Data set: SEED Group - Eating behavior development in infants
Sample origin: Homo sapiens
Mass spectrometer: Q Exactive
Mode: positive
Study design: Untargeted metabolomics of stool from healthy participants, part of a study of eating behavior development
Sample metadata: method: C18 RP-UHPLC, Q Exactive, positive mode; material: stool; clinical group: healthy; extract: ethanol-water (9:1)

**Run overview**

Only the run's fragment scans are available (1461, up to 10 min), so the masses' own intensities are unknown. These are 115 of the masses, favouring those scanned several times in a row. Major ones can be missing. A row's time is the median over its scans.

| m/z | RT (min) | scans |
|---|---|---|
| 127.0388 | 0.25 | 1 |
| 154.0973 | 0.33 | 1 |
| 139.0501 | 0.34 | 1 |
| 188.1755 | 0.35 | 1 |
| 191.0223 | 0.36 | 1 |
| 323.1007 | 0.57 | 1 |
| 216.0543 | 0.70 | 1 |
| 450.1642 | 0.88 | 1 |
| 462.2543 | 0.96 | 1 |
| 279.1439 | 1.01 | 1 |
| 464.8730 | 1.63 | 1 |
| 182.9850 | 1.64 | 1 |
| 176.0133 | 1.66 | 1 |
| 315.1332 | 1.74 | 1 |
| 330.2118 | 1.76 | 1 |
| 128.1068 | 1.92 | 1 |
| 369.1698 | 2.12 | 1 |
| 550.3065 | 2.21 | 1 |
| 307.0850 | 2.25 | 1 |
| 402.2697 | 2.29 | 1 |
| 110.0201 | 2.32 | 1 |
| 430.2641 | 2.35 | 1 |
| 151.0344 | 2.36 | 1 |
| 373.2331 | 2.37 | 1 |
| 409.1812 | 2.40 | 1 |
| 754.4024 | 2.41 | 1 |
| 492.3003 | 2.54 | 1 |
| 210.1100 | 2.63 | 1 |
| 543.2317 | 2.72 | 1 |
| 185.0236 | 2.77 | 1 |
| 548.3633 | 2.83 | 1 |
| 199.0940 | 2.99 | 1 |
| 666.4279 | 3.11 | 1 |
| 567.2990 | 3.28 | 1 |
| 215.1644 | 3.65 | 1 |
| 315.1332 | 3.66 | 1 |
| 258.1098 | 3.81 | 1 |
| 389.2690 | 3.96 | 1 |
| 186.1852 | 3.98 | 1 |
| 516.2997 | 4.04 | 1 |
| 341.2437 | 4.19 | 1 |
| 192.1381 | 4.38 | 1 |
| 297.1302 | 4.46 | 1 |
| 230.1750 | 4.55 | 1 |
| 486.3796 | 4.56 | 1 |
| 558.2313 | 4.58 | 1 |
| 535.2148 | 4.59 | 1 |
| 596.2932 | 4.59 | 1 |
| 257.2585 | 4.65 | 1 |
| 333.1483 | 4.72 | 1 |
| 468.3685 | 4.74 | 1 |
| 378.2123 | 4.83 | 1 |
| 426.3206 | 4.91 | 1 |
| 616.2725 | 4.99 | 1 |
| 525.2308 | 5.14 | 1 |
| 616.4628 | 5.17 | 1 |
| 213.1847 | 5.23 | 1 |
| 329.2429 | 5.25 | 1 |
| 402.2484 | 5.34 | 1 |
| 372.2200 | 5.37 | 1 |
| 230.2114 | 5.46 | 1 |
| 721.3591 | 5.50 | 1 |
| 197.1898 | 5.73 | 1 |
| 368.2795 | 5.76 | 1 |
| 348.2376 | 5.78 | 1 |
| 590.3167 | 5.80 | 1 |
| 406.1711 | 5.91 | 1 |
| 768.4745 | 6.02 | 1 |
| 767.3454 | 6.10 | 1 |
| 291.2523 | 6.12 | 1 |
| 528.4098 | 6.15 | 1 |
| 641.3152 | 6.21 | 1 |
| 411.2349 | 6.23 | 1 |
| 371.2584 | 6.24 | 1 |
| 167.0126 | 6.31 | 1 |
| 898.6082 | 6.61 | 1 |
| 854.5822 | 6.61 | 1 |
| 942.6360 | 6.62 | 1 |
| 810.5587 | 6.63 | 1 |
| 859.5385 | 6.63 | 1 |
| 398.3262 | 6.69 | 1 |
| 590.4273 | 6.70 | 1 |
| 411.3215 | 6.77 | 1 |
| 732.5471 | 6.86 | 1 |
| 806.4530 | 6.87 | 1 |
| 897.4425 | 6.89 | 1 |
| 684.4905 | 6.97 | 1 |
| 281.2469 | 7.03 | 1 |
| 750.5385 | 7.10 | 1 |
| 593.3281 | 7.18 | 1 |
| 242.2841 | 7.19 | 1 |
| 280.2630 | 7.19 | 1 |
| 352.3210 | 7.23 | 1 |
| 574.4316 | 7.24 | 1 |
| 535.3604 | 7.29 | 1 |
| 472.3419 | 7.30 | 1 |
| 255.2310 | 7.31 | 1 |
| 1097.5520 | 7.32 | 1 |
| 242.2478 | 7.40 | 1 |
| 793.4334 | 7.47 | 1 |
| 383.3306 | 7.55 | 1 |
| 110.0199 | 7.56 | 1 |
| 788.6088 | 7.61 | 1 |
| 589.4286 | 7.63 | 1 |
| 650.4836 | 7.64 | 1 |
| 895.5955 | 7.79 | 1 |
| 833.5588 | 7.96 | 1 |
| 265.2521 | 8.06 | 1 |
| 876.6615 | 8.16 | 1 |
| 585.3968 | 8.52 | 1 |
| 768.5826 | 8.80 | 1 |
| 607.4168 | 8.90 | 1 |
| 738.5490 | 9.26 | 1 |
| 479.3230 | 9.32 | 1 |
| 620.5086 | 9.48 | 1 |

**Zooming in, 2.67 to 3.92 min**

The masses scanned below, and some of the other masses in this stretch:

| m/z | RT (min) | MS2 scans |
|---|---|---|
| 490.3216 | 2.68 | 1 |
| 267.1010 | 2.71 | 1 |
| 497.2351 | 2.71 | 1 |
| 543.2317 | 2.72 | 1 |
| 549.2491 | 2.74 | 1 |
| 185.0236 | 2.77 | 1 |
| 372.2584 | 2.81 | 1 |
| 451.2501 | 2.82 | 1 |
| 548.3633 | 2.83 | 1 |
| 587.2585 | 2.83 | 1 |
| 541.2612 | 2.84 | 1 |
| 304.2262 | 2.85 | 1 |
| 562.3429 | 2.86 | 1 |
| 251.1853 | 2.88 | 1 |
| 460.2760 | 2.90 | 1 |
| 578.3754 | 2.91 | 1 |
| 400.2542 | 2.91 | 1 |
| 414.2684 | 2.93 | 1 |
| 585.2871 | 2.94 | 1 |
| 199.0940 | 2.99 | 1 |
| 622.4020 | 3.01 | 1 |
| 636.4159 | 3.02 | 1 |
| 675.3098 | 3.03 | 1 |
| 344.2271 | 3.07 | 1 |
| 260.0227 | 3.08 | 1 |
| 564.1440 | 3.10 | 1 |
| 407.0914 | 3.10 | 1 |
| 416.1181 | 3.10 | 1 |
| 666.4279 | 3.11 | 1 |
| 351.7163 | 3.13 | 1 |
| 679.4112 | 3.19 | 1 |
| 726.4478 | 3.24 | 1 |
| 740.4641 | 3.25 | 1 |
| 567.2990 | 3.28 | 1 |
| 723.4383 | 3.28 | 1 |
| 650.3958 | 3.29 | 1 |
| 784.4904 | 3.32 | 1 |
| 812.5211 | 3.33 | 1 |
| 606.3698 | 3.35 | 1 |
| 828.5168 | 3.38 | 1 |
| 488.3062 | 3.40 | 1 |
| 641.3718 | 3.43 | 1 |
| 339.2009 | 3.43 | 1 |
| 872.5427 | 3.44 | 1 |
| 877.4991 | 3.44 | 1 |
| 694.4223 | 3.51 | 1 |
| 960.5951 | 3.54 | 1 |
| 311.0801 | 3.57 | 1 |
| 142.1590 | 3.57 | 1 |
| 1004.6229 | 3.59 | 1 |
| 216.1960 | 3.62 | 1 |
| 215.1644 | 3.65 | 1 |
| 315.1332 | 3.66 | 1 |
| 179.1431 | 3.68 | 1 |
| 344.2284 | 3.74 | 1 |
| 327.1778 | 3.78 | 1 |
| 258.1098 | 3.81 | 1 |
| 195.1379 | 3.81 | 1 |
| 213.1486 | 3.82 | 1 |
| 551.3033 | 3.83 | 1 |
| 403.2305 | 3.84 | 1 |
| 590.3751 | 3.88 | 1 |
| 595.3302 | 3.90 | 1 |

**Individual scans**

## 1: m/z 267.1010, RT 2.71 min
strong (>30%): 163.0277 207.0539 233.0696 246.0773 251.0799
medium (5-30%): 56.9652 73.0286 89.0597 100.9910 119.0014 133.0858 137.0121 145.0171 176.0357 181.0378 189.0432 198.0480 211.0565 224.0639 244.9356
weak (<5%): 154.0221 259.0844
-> Fragments with one fitting formula: 89.0597 C4H9O2+, 73.0286 C3H5O2+. Possible markers: 89.0597 (polyethylene glycol unit). Formula: undetermined. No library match.

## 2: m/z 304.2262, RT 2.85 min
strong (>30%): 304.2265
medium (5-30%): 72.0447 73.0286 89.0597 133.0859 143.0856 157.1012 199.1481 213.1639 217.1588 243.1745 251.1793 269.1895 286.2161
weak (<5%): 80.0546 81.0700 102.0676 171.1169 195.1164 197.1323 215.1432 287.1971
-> Ion formula C19H30NO2+; adduct and structure open.
Peaks:
  72.0447 C3H6NO+
  73.0286 C3H5O2+
  81.0700 C6H9+
  143.0856 C11H11+
  157.1012 C12H13+
  171.1169 C13H15+
  199.1481 C15H19+
  213.1639 C16H21+ (C3H9NO2 lost)
  215.1432 C15H19O+ (C4H11NO lost)
  217.1588 C15H21O+ (C4H9NO lost)
  243.1745 C17H23O+ (C2H7NO lost)
  251.1793 C19H23+ (2 H2O + NH3 lost)
  269.1895 C19H25O+ (H2O + NH3 lost)
  286.2161 C19H28NO+ (H2O lost)
  304.2265 precursor

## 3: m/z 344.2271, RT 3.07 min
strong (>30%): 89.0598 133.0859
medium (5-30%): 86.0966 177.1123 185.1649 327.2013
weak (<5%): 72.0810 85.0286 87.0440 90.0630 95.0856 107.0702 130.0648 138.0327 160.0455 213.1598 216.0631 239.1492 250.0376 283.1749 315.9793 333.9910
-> [M+NH4]+ of C14H30O8: heptaethylene glycol, OCCOCCOCCOCCOCCOCCOCCO.
Possible structures for C14H30O8 [M+NH4]+ (probability):
  94% heptaethylene glycol, OCCOCCOCCOCCOCCOCCOCCO
  6% something else
Peaks:
  89.0598 C4H9O2+
  177.1123 C8H17O4+
  327.2013 C14H31O8+ (NH3 lost)

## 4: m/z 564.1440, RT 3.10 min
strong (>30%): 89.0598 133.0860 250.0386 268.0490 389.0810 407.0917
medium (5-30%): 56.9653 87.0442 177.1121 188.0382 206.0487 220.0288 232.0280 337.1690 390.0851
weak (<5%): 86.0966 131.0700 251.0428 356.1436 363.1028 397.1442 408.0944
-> Fragments with one fitting formula: 89.0598 C4H9O2+, 87.0442 C4H7O2+. Possible markers: 89.0598 (polyethylene glycol unit). Formula: undetermined. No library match.

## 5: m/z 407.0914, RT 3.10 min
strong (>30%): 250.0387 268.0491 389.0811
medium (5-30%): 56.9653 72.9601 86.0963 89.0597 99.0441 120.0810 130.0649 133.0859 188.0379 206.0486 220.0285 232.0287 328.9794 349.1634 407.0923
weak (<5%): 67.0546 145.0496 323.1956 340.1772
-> Precursor loses H2O to 389.0811. Fragments with one fitting formula: 130.0649 C9H8N+, 120.0810 C8H10N+, 99.0441 C5H7O2+, 89.0597 C4H9O2+, 86.0963 C5H12N+. Possible markers: 89.0597 (polyethylene glycol unit). Formula: undetermined. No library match.

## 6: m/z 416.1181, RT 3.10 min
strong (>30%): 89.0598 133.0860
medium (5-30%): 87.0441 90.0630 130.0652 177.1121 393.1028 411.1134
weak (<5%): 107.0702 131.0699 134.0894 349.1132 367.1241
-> Fragments with one fitting formula: 130.0652 C9H8N+, 89.0598 C4H9O2+, 87.0441 C4H7O2+. Possible markers: 89.0598 (polyethylene glycol unit). Formula: undetermined. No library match.

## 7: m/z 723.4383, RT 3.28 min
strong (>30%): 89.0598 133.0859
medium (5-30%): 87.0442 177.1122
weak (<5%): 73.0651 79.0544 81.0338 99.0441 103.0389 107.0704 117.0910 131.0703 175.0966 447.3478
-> [M+H]+ of C32H66O17: HO-PEG16-OH, OCCOCCOCCOCCOCCOCCOCCOCCOCCOCCOCCOCCOCCOCCOCCOCCO.
Possible structures for C32H66O17 [M+H]+ (probability):
  94% HO-PEG16-OH, OCCOCCOCCOCCOCCOCCOCCOCCOCCOCCOCCOCCOCCOCCOCCOCCO
  6% something else
Peaks:
  87.0442 C4H7O2+
  89.0598 C4H9O2+
  103.0389 C4H7O3+
  131.0703 C6H11O3+
  177.1122 C8H17O4+

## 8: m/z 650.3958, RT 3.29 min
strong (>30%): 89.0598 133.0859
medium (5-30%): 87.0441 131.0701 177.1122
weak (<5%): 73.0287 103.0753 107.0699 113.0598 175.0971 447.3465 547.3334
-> Likely formula C28H56O15 ([M+NH4]+, ion C28H60NO15+).
Possible structures (probability):
  24% COC(=O)CCOCCOCCOCCOCCOCCOCCOCCOCCOCCOCCOCCOCCO as [M+NH4]+
  9% CC(=O)OCCOCCOCCOCCOCCOCCOCCOCCOCCOCCOCCOCCOCCO as [M+NH4]+
  7% NOCCOCCOCCOCCOCCOCCOCCOCCOCCOCCOCCOCCOCCOCCO as [M+H]+
  3% O=CCOCCOCCOCCOCCOCCOCCOCCOCCOCCOCCOCCOCCOCCO as [M+NH4]+ (in silico)
  57% something else
Peaks:
  87.0441 C4H7O2+
  89.0598 C4H9O2+
  131.0701 C6H11O3+
  177.1122 C8H17O4+

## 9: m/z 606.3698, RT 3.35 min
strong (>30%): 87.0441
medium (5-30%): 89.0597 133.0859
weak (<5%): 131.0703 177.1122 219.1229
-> Likely formula C26H52O14 ([M+NH4]+, ion C26H56NO14+). Class: Carboxylic acids and derivatives.
Possible structures for C26H52O14 [M+NH4]+ (probability):
  23% CC(=O)OCCOCCOCCOCCOCCOCCOCCOCCOCCOCCOCCOCCO (in silico)
  77% something else
Peaks:
  87.0441 C4H7O2+
  89.0597 C4H9O2+
  131.0703 C6H11O3+

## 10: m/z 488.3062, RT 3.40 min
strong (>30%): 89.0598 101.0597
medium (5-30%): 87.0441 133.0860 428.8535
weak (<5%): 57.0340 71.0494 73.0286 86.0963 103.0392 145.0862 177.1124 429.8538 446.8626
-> Likely formula C21H42O11 ([M+NH4]+, ion C21H46NO11+).
Peaks:
  87.0441 C4H7O2+
  89.0598 C4H9O2+
  101.0597 C5H9O2+
  177.1124 C8H17O4+

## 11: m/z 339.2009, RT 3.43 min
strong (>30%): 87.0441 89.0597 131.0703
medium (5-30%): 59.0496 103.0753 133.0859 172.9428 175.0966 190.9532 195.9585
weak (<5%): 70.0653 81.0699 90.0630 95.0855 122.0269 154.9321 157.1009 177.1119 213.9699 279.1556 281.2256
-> Likely formula C15H30O8 ([M+H]+, ion C15H31O8+).
Possible structures for C15H30O8 [M+H]+ (probability):
  32% COCCOCCOCCOCCOCCOCCC(=O)OC
  68% something else
Peaks:
  59.0496 C3H7O+
  87.0441 C4H7O2+
  89.0597 C4H9O2+
  103.0753 C5H11O2+
  131.0703 C6H11O3+
  175.0966 C8H15O4+

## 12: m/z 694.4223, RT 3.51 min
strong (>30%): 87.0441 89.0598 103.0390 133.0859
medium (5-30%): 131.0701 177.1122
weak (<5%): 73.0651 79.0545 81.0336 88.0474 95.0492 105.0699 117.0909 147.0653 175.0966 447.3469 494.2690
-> Appears at about the same time as scan 11, and together they fit one molecule, C15H30O8, as [M+H]+ there and [2M+NH4]+ here. The ion is then C30H64NO16+.
Possible structures for C30H60O16 [M+NH4]+ (probability):
  18% CC(=O)OCCOCCOCCOCCOCCOCCOCCOCCOCCOCCOCCOCCOCCOCCO (in silico)
  82% something else
Peaks:
  73.0651 C4H9O+
  87.0441 C4H7O2+
  89.0598 C4H9O2+
  103.0390 C4H7O3+
  131.0701 C6H11O3+
  147.0653 C6H11O4+
  177.1122 C8H17O4+

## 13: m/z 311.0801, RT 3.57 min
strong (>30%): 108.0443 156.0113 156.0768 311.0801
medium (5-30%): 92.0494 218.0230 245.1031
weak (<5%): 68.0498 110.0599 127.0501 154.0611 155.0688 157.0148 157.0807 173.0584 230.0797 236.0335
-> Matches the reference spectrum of Sulfadimethoxine. Formula C12H14N4O4S, ion [M+H]+, structure COc1cc(NS(=O)(=O)c2ccc(N)cc2)nc(OC)n1. Ambiguous: Sulfadoxine (COc1ncnc(NS(=O)(=O)c2ccc(N)cc2)c1OC) fits too.
Peaks:
  92.0494 C6H6N+
  108.0443 C6H6NO+
  110.0599 C6H8NO+
  127.0501 C5H7N2O2+
  154.0611 C6H8N3O2+
  156.0113 C6H6NO2S+
  156.0768 C6H10N3O2+
  218.0230 C6H8N3O4S+ (C6H7N lost)
  245.1031 C12H13N4O2+ (H2O2S lost)
  311.0801 precursor

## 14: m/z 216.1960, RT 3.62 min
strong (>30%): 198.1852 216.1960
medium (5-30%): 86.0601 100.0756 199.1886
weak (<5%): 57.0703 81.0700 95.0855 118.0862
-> Likely formula C12H25NO2 ([M+H]+, ion C12H26NO2+).
Peaks:
  86.0601 C4H8NO+
  100.0756 C5H10NO+
  198.1852 C12H24NO+ (H2O lost)
  216.1960 precursor

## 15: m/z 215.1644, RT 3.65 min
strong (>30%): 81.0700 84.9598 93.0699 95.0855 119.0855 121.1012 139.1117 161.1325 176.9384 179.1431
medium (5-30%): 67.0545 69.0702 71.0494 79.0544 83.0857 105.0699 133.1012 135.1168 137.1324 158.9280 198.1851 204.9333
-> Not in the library, but it fragments like 12-Hydroxy lauric acid (O=C(O)CCCCCCCCCCCO) offset by -2.0157 = -H2. Ion C12H23O3+, neutral C12H22O3. The formula is firmer than the structure.
Peaks:
  67.0545 C5H7+
  69.0702 C5H9+
  71.0494 C4H7O+
  79.0544 C6H7+
  81.0700 C6H9+
  83.0857 C6H11+
  93.0699 C7H9+
  95.0855 C7H11+
  105.0699 C8H9+
  119.0855 C9H11+
  121.1012 C9H13+
  135.1168 C10H15+
  137.1324 C10H17+ (C2H6O3 lost)
  139.1117 C9H15O+ (C3H8O2 lost)
  161.1325 C12H17+ (3 H2O lost)
  179.1431 C12H19O+ (2 H2O lost)

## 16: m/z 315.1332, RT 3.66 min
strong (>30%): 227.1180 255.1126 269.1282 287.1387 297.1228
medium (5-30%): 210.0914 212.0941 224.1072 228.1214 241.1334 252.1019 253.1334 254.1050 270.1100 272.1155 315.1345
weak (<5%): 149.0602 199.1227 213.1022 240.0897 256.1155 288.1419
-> Likely formula C17H18N2O4 ([M+H]+, ion C17H19N2O4+).
Possible structures for C17H18N2O4 [M+H]+ (probability):
  18% C=CC1=C(C)C(=O)NC1=Cc1[nH]c(C=O)c(CCC(=O)O)c1C
  9% C=CC1=C(C)C(=Cc2[nH]c(C=O)c(CCC(=O)O)c2C)NC1=O
  73% something else
Peaks:
  149.0602 C9H9O2+
  199.1227 C13H15N2+
  210.0914 C14H12NO+
  213.1022 C13H13N2O+
  224.1072 C15H14NO+ (C2H5NO3 lost)
  227.1180 C14H15N2O+ (C3H4O3 lost)
  241.1334 C15H17N2O+ (C2H2O3 lost)
  252.1019 C16H14NO2+ (CH5NO2 lost)
  253.1334 C16H17N2O+ (CH2O3 lost)
  255.1126 C15H15N2O2+ (C2H4O2 lost)
  269.1282 C16H17N2O2+ (CH2O2 lost)
  272.1155 C15H16N2O3+•
  287.1387 C16H19N2O3+ (CO lost)
  297.1228 C17H17N2O3+ (H2O lost)
  315.1345 precursor

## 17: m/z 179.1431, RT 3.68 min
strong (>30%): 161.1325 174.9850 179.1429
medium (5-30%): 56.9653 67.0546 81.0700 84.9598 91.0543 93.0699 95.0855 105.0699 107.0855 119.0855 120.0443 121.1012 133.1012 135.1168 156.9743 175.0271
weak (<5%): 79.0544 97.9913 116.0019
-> Ion formula C12H19O+; adduct and structure open.
Peaks:
  67.0546 C5H7+
  79.0544 C6H7+
  81.0700 C6H9+ (C6H10O lost)
  91.0543 C7H7+ (C5H12O lost)
  93.0699 C7H9+ (C5H10O lost)
  95.0855 C7H11+ (C5H8O lost)
  105.0699 C8H9+ (C4H10O lost)
  107.0855 C8H11+ (C4H8O lost)
  119.0855 C9H11+ (C3H8O lost)
  121.1012 C9H13+ (C3H6O lost)
  135.1168 C10H15+ (C2H4O lost)
  161.1325 C12H17+ (H2O lost)
  179.1429 precursor

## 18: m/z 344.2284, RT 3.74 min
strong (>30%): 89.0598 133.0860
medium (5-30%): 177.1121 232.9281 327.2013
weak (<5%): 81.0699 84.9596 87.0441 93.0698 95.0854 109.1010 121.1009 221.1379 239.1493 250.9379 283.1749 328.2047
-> [M+NH4]+ of C14H30O8: heptaethylene glycol, OCCOCCOCCOCCOCCOCCOCCO.
Possible structures for C14H30O8 [M+NH4]+ (probability):
  95% heptaethylene glycol, OCCOCCOCCOCCOCCOCCOCCO
  5% something else
Peaks:
  89.0598 C4H9O2+
  177.1121 C8H17O4+
  327.2013 C14H31O8+ (NH3 lost)

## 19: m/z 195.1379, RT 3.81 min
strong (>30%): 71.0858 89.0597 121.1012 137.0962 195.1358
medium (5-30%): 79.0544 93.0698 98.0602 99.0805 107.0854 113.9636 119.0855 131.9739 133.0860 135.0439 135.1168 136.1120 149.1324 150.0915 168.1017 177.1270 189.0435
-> Ion formula C12H19O2+; adduct and structure open.
Peaks:
  71.0858 C5H11+
  79.0544 C6H7+
  93.0698 C7H9+
  99.0805 C6H11O+ (C6H8O lost)
  107.0854 C8H11+ (C4H8O2 lost)
  119.0855 C9H11+ (C3H8O2 lost)
  121.1012 C9H13+ (C3H6O2 lost)
  135.1168 C10H15+ (C2H4O2 lost)
  137.0962 C9H13O+ (C3H6O lost)
  149.1324 C11H17+ (CH2O2 lost)
  177.1270 C12H17O+ (H2O lost)
  195.1358 precursor

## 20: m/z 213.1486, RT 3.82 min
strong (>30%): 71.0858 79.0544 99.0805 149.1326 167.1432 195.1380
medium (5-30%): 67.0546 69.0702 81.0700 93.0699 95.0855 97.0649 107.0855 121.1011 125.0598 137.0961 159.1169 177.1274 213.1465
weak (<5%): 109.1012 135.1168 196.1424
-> Ion formula C12H21O3+; adduct and structure open.
Peaks:
  67.0546 C5H7+
  69.0702 C5H9+
  71.0858 C5H11+
  79.0544 C6H7+
  81.0700 C6H9+
  93.0699 C7H9+
  95.0855 C7H11+
  97.0649 C6H9O+
  99.0805 C6H11O+
  107.0855 C8H11+
  109.1012 C8H13+
  121.1011 C9H13+ (C3H8O3 lost)
  125.0598 C7H9O2+ (C5H12O lost)
  135.1168 C10H15+ (C2H6O3 lost)
  137.0961 C9H13O+ (C3H8O2 lost)
  149.1326 C11H17+ (CH2O2 + H2O lost)
  159.1169 C12H15+ (3 H2O lost)
  167.1432 C11H19O+ (CH2O2 lost)
  177.1274 C12H17O+ (2 H2O lost)
  195.1380 C12H19O2+ (H2O lost)
  213.1465 precursor

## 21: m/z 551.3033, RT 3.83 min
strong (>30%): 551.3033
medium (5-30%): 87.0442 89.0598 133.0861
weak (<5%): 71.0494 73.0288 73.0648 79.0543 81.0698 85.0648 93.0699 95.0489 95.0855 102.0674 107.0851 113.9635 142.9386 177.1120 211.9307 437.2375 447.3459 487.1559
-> Likely formula C24H48O12 ([M+Na]+, ion C24H48NaO12+). Another ion of the same compound would help confirm this.
Peaks:
  71.0494 C4H7O+
  73.0288 C3H5O2+
  81.0698 C6H9+
  87.0442 C4H7O2+
  89.0598 C4H9O2+
  95.0855 C7H11+
  177.1120 C8H17O4+
  551.3033 precursor

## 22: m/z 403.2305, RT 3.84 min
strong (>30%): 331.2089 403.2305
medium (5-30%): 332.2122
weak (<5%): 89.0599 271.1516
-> Likely formula C18H36O8 ([M+Na]+, ion C18H36NaO8+).
Possible structures for C18H36O8 [M+Na]+ (probability):
  39% CCC(C)COCCOCCOCCOCCOCCOCCC(=O)O
  21% CCCCCOCCOCCOCCOCCOCCOCCC(=O)O
  5% CC(O)COC(C)COC(C)COC(C)COC(C)COCCC(=O)O
  35% something else
Peaks:
  331.2089 C15H32NaO6+ (C3H4O2 lost)
  403.2305 precursor

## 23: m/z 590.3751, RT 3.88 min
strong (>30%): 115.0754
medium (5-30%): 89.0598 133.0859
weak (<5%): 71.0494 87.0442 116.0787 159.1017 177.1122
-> Likely formula C26H52O13 ([M+NH4]+, ion C26H56NO13+).
Possible structures for C26H52O13 [M+NH4]+ (probability):
  34% CCCC(=O)OCCOCCOCCOCCOCCOCCOCCOCCOCCOCCOCCO
  9% C=COCCOCCOCCOCCOCCOCCOCCOCCOCCOCCOCCOCCO
  4% CC(C)C(=O)OCCOCCOCCOCCOCCOCCOCCOCCOCCOCCOCCO (in silico)
  53% something else
Peaks:
  89.0598 C4H9O2+
  115.0754 C6H11O2+

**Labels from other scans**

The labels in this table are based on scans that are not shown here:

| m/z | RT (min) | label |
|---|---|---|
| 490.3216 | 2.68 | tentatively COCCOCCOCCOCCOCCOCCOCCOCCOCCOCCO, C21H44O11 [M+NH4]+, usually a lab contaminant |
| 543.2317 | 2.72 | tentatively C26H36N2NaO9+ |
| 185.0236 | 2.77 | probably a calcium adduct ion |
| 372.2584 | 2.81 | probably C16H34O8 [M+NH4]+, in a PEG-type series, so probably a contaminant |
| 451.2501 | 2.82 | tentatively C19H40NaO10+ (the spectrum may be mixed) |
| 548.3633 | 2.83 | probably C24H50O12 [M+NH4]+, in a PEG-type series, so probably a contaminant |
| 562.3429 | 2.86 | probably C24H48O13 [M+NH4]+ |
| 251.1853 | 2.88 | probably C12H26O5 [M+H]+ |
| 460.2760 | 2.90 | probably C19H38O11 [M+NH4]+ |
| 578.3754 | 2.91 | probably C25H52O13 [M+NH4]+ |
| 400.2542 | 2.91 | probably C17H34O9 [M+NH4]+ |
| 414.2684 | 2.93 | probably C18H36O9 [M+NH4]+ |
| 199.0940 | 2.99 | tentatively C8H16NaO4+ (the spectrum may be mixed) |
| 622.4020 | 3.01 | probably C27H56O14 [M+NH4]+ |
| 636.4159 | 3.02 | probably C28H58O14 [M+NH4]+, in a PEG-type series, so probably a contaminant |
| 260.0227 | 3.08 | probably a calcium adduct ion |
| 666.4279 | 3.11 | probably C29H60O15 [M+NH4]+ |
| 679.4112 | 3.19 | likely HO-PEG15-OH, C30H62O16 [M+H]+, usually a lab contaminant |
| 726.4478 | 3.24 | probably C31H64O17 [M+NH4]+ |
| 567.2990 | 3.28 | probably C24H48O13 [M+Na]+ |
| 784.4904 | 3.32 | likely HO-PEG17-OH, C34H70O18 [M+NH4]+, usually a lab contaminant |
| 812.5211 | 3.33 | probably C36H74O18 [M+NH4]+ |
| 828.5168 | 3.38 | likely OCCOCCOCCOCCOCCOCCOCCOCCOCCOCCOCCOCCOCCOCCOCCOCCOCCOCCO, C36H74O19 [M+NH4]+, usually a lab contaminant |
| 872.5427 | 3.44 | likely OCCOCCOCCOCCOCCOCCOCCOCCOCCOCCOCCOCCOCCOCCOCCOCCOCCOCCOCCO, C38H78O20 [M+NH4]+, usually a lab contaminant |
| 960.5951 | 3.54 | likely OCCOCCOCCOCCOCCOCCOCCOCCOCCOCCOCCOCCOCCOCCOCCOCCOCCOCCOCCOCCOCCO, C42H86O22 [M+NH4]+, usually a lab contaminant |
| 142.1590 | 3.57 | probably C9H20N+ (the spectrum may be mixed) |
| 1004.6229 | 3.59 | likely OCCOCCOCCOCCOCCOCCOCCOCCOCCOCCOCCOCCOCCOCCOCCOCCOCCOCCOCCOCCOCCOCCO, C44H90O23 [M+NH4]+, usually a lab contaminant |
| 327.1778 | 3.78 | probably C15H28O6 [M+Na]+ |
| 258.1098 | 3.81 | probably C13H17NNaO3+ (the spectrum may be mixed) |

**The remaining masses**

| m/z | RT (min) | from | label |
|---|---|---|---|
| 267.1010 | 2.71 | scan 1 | unassigned |
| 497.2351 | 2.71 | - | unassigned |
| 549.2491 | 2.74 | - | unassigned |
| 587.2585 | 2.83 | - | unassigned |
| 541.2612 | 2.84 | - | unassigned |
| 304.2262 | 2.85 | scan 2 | C19H30NO2+ |
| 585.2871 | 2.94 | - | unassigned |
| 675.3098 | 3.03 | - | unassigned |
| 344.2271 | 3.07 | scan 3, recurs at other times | heptaethylene glycol, C14H30O8 [M+NH4]+, usually a lab contaminant (perhaps background, or a peak's tail) |
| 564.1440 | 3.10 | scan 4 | unassigned |
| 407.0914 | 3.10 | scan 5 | unassigned |
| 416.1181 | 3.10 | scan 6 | unassigned |
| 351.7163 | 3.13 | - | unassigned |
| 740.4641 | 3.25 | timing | probably [M+NH4]+ of the molecule that gives 723.4383 (HO-PEG16-OH), usually a lab contaminant |
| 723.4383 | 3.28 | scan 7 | HO-PEG16-OH, C32H66O17 [M+H]+, usually a lab contaminant |
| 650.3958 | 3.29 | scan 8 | probably C28H56O15 [M+NH4]+ |
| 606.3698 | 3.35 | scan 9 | probably C26H52O14 [M+NH4]+ |
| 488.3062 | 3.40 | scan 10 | probably C21H42O11 [M+NH4]+ |
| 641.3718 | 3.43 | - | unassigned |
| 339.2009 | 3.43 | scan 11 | probably C15H30O8 [M+H]+ |
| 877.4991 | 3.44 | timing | probably [M+Na]+ of the molecule that gives 872.5427 (C38H78O20), usually a lab contaminant |
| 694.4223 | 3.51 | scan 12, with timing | probably [2M+NH4]+ of the molecule that gives 339.2009 (C15H30O8) |
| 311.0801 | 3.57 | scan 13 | putatively Sulfadimethoxine or an isomer, C12H14N4O4S [M+H]+, often an added standard |
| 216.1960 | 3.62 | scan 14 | probably C12H25NO2 [M+H]+ |
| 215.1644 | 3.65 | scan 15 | C12H23O3+ |
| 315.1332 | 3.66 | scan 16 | probably C17H18N2O4 [M+H]+ |
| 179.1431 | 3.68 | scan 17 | C12H19O+ |
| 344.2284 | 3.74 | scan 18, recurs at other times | heptaethylene glycol, C14H30O8 [M+NH4]+, usually a lab contaminant (perhaps background, or a peak's tail) |
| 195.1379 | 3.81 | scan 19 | C12H19O2+ |
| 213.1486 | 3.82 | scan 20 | C12H21O3+ |
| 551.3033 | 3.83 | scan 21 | probably C24H48O12 [M+Na]+ |
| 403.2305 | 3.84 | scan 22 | probably C18H36O8 [M+Na]+ |
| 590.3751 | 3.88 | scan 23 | probably C26H52O13 [M+NH4]+ |
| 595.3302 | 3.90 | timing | probably [M+Na]+ of the molecule that gives 590.3751 (C26H52O13) |

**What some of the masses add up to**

- At 3.28 min, 2 masses probably come from one molecule, HO-PEG16-OH (C32H66O17), usually a lab contaminant: 723.4383 [M+H]+ and 740.4641 [M+NH4]+.
- At 3.43 min, 2 masses probably come from one molecule, C15H30O8: 339.2009 [M+H]+ and 694.4223 [2M+NH4]+.
- At 3.44 min, 2 masses probably come from one molecule, likely OCCOCCOCCOCCOCCOCCOCCOCCOCCOCCOCCOCCOCCOCCOCCOCCOCCOCCOCCO (C38H78O20), usually a lab contaminant: 872.5427 [M+NH4]+ and 877.4991 [M+Na]+.
- At 3.88 min, 2 masses probably come from one molecule, C26H52O13: 590.3751 [M+NH4]+ and 595.3302 [M+Na]+.